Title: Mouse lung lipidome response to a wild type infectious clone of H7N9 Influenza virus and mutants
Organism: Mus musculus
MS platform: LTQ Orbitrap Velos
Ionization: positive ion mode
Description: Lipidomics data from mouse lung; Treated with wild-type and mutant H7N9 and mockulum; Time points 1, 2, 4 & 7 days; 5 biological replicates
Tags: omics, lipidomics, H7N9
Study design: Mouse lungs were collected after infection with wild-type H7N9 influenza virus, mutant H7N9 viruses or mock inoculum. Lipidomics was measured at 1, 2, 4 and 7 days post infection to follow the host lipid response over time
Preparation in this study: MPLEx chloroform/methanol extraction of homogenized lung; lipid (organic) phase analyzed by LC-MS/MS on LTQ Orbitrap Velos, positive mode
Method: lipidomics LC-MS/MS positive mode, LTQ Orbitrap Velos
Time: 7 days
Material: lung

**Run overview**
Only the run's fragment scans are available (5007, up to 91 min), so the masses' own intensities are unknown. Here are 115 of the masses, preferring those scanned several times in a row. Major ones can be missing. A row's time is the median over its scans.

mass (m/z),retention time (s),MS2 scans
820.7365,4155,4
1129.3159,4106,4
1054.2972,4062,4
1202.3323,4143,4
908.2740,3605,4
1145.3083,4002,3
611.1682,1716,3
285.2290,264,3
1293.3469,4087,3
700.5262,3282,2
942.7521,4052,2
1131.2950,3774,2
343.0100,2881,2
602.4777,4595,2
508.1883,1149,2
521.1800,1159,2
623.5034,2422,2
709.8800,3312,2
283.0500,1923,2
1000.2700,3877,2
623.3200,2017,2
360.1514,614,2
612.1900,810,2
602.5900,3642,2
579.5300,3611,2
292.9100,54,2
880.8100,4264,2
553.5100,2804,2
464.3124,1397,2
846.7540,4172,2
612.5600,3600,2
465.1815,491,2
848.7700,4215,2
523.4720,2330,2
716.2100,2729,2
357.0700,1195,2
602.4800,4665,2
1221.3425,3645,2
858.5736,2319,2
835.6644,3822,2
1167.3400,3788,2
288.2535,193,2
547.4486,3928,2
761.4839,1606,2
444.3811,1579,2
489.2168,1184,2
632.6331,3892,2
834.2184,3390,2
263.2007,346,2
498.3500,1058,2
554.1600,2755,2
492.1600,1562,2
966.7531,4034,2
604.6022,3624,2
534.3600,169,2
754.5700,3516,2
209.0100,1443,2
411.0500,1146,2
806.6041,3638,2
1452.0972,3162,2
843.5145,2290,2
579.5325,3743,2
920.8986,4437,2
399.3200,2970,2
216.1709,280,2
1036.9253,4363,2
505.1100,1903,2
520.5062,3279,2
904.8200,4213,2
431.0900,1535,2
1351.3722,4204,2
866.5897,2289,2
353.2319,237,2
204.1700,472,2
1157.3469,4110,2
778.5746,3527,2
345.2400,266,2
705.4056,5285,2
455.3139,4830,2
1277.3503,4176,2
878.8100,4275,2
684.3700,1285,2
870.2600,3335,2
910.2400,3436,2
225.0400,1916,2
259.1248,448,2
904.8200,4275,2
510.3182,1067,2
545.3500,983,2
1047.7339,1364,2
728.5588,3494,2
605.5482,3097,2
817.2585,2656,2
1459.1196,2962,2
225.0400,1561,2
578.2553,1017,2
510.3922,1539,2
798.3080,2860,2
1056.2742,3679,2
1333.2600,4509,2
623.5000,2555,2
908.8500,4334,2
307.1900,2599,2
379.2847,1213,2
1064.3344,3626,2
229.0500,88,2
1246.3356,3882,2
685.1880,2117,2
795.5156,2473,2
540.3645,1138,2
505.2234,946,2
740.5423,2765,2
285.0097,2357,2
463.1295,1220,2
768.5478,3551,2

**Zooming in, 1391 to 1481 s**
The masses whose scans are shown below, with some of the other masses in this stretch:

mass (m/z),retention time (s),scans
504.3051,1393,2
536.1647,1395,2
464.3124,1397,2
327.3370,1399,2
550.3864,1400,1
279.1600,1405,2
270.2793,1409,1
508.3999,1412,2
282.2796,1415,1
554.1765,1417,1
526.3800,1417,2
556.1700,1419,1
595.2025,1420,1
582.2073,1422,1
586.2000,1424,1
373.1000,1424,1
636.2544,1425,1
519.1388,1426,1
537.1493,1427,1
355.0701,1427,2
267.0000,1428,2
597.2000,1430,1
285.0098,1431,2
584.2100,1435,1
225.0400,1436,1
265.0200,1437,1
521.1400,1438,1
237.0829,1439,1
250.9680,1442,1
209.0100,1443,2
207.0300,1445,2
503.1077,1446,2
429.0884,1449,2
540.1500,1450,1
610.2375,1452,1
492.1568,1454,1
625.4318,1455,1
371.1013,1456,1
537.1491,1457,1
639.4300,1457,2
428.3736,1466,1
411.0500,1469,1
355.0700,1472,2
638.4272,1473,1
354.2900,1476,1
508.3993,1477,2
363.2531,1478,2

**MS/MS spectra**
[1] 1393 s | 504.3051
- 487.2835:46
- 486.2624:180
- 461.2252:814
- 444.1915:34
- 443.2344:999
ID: Tentative composition C23H48NNaO7P+. A better scan would help confirm this. Much of the strong signal is not assigned to this ion.

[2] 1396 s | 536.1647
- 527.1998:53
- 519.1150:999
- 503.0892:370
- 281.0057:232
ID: Reads as siloxane background ion. A better scan would help confirm this. Confidence 0.93.

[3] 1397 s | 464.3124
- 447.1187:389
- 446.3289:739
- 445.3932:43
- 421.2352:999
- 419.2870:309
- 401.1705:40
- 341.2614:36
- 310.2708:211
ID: The ion is C23H47NO6P+. A better scan would help confirm this. Much of the strong signal is not assigned to this ion.

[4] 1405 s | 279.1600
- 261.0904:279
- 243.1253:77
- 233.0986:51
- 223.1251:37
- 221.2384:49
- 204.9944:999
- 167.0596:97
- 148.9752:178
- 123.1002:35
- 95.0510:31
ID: The ion is C16H23O4+. A better scan would help confirm this. Much of the strong signal is not assigned to this ion.

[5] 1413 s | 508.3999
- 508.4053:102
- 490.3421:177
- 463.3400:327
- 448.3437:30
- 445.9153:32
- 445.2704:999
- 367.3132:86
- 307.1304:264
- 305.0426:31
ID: Tentative composition C30H54NO5+. A better scan would help confirm this. Much of the strong signal is not assigned to this ion.

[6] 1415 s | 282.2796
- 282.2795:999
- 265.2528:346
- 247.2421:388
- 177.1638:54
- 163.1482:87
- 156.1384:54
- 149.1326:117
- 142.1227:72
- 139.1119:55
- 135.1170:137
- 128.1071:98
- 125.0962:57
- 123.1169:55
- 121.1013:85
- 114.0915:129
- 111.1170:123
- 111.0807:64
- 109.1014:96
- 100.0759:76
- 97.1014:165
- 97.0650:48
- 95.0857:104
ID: Tentatively the lipid FA 18:1 amide (C18H35NO, [M+H]+). Confidence 0.61.
Annotated peaks:
  95.0857 C7H11+ (C11H25NO lost)
  97.0650 C6H9O+ (C12H27N lost)
  97.1014 C7H13+ (C11H23NO lost)
  100.0759 C5H10NO+ (C13H26 lost)
  109.1014 C8H13+ (C10H23NO lost)
  111.0807 C7H11O+ (C11H25N lost)
  111.1170 C8H15+ (C10H21NO lost)
  114.0915 C6H12NO+ (C12H24 lost)
  121.1013 C9H13+
  123.1169 C9H15+ (C9H21NO lost)
  125.0962 C8H13O+ (C10H23N lost)
  128.1071 C7H14NO+ (C11H22 lost)
  135.1170 C10H15+
  139.1119 C9H15O+ (C9H21N lost)
  142.1227 C8H16NO+ (C10H20 lost)
  149.1326 C11H17+
  156.1384 C9H18NO+ (C9H18 lost)
  247.2421 C18H31+ (H2O + NH3 lost)
  265.2528 C18H33O+ (NH3 lost)
  282.2795 C18H36NO+ (precursor)

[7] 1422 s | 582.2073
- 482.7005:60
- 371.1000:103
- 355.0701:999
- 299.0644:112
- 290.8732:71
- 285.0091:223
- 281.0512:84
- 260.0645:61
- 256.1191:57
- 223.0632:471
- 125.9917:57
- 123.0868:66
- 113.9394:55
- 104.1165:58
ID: Reads as siloxane background ion. Confidence 0.95.

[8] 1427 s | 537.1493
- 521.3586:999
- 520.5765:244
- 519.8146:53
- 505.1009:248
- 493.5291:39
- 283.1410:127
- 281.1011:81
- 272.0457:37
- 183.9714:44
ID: Reads as siloxane background ion. A better scan would help confirm this. Confidence 0.93.

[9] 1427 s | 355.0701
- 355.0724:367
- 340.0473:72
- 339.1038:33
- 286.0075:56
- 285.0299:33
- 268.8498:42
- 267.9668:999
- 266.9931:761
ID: Reads as siloxane background ion. A better scan would help confirm this. Confidence 0.93.

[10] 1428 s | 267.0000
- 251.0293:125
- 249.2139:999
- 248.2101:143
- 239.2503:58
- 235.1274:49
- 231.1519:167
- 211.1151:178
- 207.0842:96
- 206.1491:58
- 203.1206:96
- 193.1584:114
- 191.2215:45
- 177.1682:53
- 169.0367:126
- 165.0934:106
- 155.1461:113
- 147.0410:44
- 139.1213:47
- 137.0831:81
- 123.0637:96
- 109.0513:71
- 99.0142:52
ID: Reads as inorganic or metal-containing ion. A better scan would help confirm this. Confidence 0.78.

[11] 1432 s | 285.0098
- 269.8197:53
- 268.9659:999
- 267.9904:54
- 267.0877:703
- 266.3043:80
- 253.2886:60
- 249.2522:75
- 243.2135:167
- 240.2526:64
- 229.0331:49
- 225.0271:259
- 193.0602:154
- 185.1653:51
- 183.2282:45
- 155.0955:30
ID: Reads as inorganic or metal-containing ion. A better scan would help confirm this. Confidence 0.78.

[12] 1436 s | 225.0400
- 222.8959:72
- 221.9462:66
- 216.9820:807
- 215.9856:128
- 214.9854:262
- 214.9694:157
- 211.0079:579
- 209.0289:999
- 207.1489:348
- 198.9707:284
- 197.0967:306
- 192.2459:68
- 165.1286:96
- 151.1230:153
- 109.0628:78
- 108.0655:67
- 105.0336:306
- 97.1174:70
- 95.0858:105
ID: Low-mass fragments fit 108.0655 C3H10NO3+. Formula: undetermined. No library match.

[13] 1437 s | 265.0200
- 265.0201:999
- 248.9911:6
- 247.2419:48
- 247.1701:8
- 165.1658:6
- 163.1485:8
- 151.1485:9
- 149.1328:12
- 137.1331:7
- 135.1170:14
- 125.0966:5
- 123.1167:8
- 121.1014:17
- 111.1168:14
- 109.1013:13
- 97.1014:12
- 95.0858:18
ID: Formula: undetermined. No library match.

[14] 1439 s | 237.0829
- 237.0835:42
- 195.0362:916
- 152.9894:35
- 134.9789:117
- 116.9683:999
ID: Reads as inorganic or metal-containing ion. Confidence 0.93.

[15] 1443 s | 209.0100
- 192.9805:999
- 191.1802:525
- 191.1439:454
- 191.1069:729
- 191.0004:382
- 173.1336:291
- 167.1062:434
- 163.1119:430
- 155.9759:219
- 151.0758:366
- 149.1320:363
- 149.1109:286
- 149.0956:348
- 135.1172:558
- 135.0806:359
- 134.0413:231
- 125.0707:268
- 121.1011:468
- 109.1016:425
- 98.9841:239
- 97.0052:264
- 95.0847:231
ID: Losses from the precursor: H2O to 191.0004. Formula: undetermined. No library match.

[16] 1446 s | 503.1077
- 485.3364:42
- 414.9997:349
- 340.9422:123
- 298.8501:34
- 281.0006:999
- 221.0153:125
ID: Reads as siloxane background ion. A better scan would help confirm this. Confidence 0.93.

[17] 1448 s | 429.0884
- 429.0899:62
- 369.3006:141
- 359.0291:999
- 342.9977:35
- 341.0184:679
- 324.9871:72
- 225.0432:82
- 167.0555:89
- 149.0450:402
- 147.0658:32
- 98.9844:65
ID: Reads as siloxane background ion. Confidence 0.95.

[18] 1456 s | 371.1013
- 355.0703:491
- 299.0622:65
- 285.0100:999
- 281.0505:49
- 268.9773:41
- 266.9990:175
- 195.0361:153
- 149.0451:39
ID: Reads as siloxane background ion. Confidence 0.95.

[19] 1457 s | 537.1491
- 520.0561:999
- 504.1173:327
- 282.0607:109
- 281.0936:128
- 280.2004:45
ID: Reads as siloxane background ion. A better scan would help confirm this. Confidence 0.93.

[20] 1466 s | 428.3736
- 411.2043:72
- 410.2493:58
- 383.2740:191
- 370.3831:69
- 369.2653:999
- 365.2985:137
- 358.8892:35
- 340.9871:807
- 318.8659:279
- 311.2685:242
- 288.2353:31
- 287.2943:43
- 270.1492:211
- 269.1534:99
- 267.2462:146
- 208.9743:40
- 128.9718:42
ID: Tentative composition C25H50NO4+. Much of the strong signal is not assigned to this ion.

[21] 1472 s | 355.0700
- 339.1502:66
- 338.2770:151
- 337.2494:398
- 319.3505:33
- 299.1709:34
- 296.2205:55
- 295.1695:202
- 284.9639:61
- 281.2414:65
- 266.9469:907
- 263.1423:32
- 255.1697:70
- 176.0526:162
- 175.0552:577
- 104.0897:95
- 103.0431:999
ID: Reads as siloxane background ion. A better scan would help confirm this. Confidence 0.93.

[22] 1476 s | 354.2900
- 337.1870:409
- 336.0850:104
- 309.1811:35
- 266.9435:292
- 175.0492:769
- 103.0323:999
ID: Reads as siloxane background ion. A better scan would help confirm this. Confidence 0.93.

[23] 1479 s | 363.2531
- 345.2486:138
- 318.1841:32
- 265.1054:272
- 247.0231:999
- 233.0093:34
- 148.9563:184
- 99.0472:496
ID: The ion is C22H35O4+. A better scan would help confirm this. Much of the strong signal is not assigned to this ion.

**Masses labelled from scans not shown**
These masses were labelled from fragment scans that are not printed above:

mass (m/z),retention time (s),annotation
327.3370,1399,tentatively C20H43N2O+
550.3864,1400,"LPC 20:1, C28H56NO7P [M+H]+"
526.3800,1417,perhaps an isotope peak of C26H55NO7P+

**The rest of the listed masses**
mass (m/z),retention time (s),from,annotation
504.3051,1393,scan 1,tentatively C23H48NNaO7P+ (the spectrum may be mixed)
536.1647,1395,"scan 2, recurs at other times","probably a siloxane background ion (perhaps background, or a peak's tail)"
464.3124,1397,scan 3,probably C23H47NO6P+ (the spectrum may be mixed)
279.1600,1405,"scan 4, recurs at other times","probably C16H23O4+ (the spectrum may be mixed) (perhaps background, or a peak's tail)"
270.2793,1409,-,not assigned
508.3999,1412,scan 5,tentatively C30H54NO5+ (the spectrum may be mixed)
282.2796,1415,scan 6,"tentatively FA 18:1 amide, C18H35NO [M+H]+, usually a lab contaminant"
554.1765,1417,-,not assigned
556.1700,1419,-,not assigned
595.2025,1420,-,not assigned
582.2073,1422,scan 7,probably a siloxane background ion
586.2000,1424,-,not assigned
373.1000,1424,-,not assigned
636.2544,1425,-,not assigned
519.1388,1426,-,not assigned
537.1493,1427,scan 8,probably a siloxane background ion
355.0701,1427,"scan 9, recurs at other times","probably a siloxane background ion (perhaps background, or a peak's tail)"
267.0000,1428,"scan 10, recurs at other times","probably an inorganic or metal-containing ion (perhaps background, or a peak's tail)"
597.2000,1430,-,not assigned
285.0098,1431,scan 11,probably an inorganic or metal-containing ion
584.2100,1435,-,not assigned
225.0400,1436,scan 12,not assigned
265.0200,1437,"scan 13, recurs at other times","not assigned (perhaps background, or a peak's tail)"
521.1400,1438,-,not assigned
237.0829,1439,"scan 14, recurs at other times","probably an inorganic or metal-containing ion (perhaps background, or a peak's tail)"
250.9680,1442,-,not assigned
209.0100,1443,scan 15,not assigned
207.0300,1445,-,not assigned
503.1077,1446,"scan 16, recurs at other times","probably a siloxane background ion (perhaps background, or a peak's tail)"
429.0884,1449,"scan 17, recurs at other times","probably a siloxane background ion (perhaps background, or a peak's tail)"
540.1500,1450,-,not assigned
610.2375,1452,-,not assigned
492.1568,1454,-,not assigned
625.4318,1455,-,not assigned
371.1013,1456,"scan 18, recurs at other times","probably a siloxane background ion (perhaps background, or a peak's tail)"
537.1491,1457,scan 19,probably a siloxane background ion
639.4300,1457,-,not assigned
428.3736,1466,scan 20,tentatively C25H50NO4+ (the spectrum may be mixed)
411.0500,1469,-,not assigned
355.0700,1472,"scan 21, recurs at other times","probably a siloxane background ion (perhaps background, or a peak's tail)"
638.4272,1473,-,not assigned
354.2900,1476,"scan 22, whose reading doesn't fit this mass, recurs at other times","not assigned (perhaps background, or a peak's tail)"
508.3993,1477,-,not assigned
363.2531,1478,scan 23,probably C22H35O4+ (the spectrum may be mixed)